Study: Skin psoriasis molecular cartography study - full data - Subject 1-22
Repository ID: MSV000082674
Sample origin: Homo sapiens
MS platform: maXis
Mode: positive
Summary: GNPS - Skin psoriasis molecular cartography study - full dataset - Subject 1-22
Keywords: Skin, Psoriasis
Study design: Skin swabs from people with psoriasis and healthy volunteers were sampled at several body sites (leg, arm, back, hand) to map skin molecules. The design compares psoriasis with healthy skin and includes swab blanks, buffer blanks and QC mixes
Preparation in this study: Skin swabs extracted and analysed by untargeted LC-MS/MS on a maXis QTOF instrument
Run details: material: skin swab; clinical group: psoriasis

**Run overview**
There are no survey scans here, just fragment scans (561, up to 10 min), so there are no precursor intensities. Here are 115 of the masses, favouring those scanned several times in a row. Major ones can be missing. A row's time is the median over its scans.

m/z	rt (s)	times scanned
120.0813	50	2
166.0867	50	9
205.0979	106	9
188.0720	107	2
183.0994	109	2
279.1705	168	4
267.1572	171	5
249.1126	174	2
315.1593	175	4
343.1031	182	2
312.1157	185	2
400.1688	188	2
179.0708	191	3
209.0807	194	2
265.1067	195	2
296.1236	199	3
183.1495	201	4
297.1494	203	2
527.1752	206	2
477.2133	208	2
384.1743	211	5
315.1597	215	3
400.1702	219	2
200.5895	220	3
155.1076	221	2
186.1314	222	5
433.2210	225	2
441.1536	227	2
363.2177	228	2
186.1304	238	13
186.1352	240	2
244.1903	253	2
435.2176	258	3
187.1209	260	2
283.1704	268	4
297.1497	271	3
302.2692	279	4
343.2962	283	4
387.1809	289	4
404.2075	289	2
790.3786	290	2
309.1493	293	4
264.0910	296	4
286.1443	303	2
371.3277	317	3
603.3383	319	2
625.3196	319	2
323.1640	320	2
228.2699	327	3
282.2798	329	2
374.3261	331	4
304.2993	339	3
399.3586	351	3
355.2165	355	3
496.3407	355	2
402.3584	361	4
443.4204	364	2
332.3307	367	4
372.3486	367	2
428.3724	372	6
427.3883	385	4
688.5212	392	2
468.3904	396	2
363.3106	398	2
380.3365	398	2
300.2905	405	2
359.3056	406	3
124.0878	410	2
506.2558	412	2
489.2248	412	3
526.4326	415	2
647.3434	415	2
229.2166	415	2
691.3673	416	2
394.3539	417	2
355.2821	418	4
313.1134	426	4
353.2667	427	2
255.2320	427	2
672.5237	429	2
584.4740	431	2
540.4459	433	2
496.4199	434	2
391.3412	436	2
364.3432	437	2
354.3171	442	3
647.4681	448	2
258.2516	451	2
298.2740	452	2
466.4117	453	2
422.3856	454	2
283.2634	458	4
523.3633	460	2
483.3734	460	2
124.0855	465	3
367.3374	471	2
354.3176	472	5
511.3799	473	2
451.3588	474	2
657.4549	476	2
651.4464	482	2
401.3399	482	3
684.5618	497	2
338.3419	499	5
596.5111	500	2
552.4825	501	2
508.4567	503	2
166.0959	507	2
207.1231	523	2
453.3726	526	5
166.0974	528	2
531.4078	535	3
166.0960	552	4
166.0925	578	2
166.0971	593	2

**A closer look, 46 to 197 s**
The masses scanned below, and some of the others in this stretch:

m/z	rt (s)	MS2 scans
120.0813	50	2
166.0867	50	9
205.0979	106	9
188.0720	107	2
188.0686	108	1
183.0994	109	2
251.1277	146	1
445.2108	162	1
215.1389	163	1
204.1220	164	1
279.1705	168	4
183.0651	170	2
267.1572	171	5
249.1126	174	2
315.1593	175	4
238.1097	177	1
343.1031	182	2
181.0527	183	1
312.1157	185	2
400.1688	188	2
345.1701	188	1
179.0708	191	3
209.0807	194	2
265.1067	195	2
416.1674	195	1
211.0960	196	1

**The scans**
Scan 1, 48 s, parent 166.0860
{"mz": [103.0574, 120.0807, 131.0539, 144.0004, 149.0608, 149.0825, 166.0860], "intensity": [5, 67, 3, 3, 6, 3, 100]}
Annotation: C9H11NO2, seen as [M+H]+; assigned to Phenylalanine, NC(Cc1ccccc1)C(=O)O. Likely class: Carboxylic acids and derivatives.
Peaks:
- m/z 166.0860 C9H12NO2+ precursor
- m/z 120.0807 C8H10N+ phenylalanine immonium
Chance of each structure for C9H11NO2 [M+H]+:
- 0.92 Phenylalanine, NC(Cc1ccccc1)C(=O)O
- 0.08 not listed

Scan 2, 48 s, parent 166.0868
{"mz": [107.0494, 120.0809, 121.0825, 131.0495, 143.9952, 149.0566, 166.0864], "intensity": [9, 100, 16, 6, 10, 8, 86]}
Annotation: C9H11NO2, seen as [M+H]+; assigned to Phenylalanine, NC(Cc1ccccc1)C(=O)O. Likely class: Carboxylic acids and derivatives.
Peaks:
- m/z 166.0864 C9H12NO2+ precursor
- m/z 131.0495 C9H7O+ (H2O + NH3 lost)
- m/z 120.0809 C8H10N+ phenylalanine immonium
- m/z 107.0494 C7H7O+ (C2H5NO lost)
Chance of each structure for C9H11NO2 [M+H]+:
- 0.91 Phenylalanine, NC(Cc1ccccc1)C(=O)O
- 0.09 not listed

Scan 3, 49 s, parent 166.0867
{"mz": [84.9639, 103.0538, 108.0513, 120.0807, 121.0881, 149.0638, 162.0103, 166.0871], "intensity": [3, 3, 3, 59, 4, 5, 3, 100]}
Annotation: C9H11NO2, seen as [M+H]+; assigned to Phenylalanine, NC(Cc1ccccc1)C(=O)O. Likely class: Carboxylic acids and derivatives.
Peaks:
- m/z 166.0871 C9H12NO2+ precursor
- m/z 120.0807 C8H10N+ phenylalanine immonium
- m/z 103.0538 C8H7+ (CH5NO2 lost)
Chance of each structure for C9H11NO2 [M+H]+:
- 0.91 Phenylalanine, NC(Cc1ccccc1)C(=O)O
- 0.09 not listed

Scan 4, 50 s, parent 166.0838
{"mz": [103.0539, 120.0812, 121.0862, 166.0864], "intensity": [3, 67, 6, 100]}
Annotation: No annotation.

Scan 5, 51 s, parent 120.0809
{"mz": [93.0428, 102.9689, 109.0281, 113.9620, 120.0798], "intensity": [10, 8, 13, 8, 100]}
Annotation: Tentative composition C8H10N+.

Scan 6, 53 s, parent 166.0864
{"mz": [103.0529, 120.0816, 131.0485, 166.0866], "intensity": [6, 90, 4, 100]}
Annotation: [M+H]+ of C9H11NO2, probably Phenylalanine, NC(Cc1ccccc1)C(=O)O.
Peaks:
- m/z 166.0866 C9H12NO2+ precursor
- m/z 131.0485 C9H7O+ (H2O + NH3 lost)
- m/z 120.0816 C8H10N+ phenylalanine immonium
- m/z 103.0529 C8H7+ (CH5NO2 lost)
Chance of each structure for C9H11NO2 [M+H]+:
- 0.75 Phenylalanine, NC(Cc1ccccc1)C(=O)O
- 0.25 not listed

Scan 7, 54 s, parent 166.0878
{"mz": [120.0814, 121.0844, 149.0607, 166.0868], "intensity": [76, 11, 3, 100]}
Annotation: C9H11NO2, seen as [M+H]+; assigned to Phenylalanine, NC(Cc1ccccc1)C(=O)O.
Peaks:
- m/z 166.0868 C9H12NO2+ precursor
- m/z 149.0607 C9H9O2+ (NH3 lost)
- m/z 120.0814 C8H10N+ phenylalanine immonium
Chance of each structure for C9H11NO2 [M+H]+:
- 0.93 Phenylalanine, NC(Cc1ccccc1)C(=O)O
- 0.07 not listed

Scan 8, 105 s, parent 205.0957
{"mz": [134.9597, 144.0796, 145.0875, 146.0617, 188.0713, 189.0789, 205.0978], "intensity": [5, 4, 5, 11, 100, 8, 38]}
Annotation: [M+H]+ of C11H12N2O2, probably Tryptophan, NC(Cc1c[nH]c2ccccc12)C(=O)O. Likely class: Indoles and derivatives.
Peaks:
- m/z 205.0978 C11H13N2O2+ precursor
- m/z 188.0713 C11H10NO2+ (NH3 lost)
- m/z 144.0796 C10H10N+ (CH3NO2 lost)
Chance of each structure for C11H12N2O2 [M+H]+:
- 0.81 Tryptophan, NC(Cc1c[nH]c2ccccc12)C(=O)O
- 0.19 not listed

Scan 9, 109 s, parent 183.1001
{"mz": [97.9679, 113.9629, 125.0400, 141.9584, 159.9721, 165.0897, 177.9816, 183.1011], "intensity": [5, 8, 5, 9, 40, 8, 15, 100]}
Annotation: Reads as inorganic or metal-containing ion.

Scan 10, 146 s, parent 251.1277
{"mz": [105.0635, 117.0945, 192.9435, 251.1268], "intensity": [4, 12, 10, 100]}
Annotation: Tentative composition C14H19O4+. May be an in-source fragment.

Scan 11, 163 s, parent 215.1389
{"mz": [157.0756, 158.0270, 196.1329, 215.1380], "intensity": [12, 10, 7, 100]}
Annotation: Tentative composition C10H19N2O3+.

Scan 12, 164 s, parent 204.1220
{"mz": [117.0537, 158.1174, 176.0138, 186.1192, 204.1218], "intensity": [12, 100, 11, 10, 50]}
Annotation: Tentative composition C9H18NO4+. Likely class: Carboxylic acids and derivatives.
Peaks:
- m/z 204.1218 C9H18NO4+ precursor
- m/z 158.1174 C8H16NO2+ (CH2O2 lost)
- m/z 117.0537 C5H9O3+ (C4H9NO lost)

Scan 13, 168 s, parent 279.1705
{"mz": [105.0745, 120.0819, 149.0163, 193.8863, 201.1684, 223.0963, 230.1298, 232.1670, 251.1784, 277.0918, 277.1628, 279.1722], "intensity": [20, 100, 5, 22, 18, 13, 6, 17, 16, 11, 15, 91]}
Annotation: The ion is C15H23N2O3+. This scan alone may not settle the call.

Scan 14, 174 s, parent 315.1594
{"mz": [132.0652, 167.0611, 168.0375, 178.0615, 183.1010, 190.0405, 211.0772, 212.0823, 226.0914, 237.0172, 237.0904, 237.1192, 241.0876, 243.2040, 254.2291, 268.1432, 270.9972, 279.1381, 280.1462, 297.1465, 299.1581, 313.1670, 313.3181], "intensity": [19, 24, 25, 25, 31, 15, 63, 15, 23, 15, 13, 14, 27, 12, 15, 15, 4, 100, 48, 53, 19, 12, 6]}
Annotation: The ion is C19H23O4+.
Peaks:
- m/z 297.1465 C19H21O3+ (H2O lost)
- m/z 280.1462 C19H20O2+•
- m/z 279.1381 C19H19O2+ (2 H2O lost)
- m/z 241.0876 C15H13O3+ (C4H10O lost)
- m/z 237.0904 C16H13O2+
- m/z 183.1010 C10H15O3+
- m/z 178.0615 C10H10O3+•

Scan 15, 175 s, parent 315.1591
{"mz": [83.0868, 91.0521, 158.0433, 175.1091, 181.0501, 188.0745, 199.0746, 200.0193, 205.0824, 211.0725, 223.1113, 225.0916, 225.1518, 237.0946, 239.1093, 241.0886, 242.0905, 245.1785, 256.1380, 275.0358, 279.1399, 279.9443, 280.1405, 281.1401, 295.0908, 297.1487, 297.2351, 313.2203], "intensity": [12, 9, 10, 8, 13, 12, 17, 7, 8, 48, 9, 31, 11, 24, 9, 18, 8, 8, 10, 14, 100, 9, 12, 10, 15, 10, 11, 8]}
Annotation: C19H23O4+; most likely C19H22O4 as [M+H]+. No structure assigned.

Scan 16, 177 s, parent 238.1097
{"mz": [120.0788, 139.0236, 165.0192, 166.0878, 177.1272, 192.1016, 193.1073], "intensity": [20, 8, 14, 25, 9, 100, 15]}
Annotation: [M+H]+ of C12H15NO4; best candidate, uncertain: N-lactoyl-phenylalanine, CC(O)C(=O)NC(Cc1ccccc1)C(=O)O. Likely class: Carboxylic acids and derivatives.
Peaks:
- m/z 192.1016 C11H14NO2+ (CH2O2 lost)
- m/z 165.0192 C8H5O4+ (C4H11N lost)
Chance of each structure for C12H15NO4 [M+H]+:
- 0.60 N-lactoyl-phenylalanine, CC(O)C(=O)NC(Cc1ccccc1)C(=O)O
- 0.07 3-hydroxypropionyl phenylalanine, O=C(CCO)NC(Cc1ccccc1)C(=O)O
- 0.33 not listed

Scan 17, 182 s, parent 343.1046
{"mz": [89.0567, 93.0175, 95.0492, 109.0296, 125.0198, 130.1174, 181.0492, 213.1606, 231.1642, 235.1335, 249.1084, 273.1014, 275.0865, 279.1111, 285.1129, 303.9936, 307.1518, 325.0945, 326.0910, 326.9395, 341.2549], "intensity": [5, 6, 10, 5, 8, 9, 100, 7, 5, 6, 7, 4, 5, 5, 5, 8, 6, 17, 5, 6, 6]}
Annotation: The ion is C15H19O9+. This scan alone may not settle the call.
Peaks:
- m/z 181.0492 C9H9O4+
- m/z 95.0492 C6H7O+
- m/z 93.0175 C2H5O4+
Chance of each structure for C15H20O10 [M+H-H2O]+:
- 0.25 COc1cc(C(=O)OCC2OC(O)C(O)C(O)C2O)cc(OC)c1O
- 0.05 Benzoic acid + 1O, 2MeO, O-Hex, COc1cc(C(=O)OC2OC(CO)C(O)C(O)C2O)cc(OC)c1O
- 0.70 not listed

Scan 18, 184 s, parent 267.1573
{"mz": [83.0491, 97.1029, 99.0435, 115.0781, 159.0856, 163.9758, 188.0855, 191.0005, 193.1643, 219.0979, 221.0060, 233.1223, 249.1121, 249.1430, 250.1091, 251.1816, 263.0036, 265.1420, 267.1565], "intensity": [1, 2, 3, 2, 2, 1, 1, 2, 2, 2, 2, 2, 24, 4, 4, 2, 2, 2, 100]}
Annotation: The ion is C15H23O4+. This scan alone may not settle the call.

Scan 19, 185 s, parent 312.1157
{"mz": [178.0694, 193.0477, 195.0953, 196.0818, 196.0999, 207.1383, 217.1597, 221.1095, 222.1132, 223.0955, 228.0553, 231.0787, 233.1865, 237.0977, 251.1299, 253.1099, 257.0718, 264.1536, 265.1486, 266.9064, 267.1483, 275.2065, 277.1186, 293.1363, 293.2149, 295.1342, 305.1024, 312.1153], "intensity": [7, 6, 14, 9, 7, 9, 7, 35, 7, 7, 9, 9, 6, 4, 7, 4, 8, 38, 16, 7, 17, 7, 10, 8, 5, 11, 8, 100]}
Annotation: Tentative composition C17H18N3OS+. This scan alone may not settle the call.

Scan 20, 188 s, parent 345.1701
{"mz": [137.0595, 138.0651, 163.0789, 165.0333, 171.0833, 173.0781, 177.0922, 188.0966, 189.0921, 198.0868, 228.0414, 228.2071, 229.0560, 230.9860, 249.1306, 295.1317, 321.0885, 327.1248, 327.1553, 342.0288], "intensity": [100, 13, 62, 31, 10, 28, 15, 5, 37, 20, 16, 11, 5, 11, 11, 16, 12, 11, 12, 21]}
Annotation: The ion is C20H25O5+.

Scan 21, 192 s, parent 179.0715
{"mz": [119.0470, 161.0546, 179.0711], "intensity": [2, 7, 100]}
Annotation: The ion is C10H11O3+. This scan alone may not settle the call.

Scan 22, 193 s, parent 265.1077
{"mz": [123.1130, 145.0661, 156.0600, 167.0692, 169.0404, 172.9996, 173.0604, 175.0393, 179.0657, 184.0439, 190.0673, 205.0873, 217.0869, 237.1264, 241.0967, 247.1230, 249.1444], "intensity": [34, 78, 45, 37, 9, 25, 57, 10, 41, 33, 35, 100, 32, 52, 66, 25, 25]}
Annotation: Tentative composition C14H17O5+. This scan alone may not settle the call.

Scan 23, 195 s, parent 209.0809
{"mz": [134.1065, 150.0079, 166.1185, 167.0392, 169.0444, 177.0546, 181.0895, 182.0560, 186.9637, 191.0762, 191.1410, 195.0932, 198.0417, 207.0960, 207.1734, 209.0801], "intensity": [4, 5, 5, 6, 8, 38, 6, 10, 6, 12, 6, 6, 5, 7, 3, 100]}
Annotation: C11H13O4+; most likely C11H12O4 as [M+H]+. No structure assigned.

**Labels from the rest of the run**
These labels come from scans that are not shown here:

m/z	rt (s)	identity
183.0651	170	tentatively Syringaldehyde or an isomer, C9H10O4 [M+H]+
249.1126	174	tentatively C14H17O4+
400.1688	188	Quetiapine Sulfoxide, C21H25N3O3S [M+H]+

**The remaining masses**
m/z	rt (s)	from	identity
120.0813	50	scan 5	tentatively C8H10N+
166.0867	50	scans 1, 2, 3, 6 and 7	Phenylalanine, C9H11NO2 [M+H]+
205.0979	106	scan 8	likely Tryptophan, C11H12N2O2 [M+H]+
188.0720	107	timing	probably [M+H-NH3]+ of the molecule that gives 205.0979 (likely Tryptophan)
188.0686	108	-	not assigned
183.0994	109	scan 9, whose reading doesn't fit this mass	not assigned
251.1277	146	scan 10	tentatively C14H19O4+
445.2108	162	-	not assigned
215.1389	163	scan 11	tentatively C10H19N2O3+
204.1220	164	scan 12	tentatively C9H18NO4+
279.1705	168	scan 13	probably C15H23N2O3+
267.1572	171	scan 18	probably C15H23O4+
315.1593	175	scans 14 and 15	probably C19H22O4 [M+H]+
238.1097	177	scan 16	tentatively N-lactoyl-phenylalanine, C12H15NO4 [M+H]+
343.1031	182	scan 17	probably C15H19O9+
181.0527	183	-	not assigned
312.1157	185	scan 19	tentatively C17H18N3OS+
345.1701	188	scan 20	probably C20H25O5+
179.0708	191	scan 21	probably C10H11O3+
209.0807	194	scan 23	probably C11H12O4 [M+H]+
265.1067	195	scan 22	tentatively C14H17O5+
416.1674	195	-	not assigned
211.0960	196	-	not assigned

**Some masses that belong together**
- At 106 s, 2 masses probably come from one molecule, likely Tryptophan (C11H12N2O2): 205.0979 [M+H]+ and 188.0720 [M+H-NH3]+.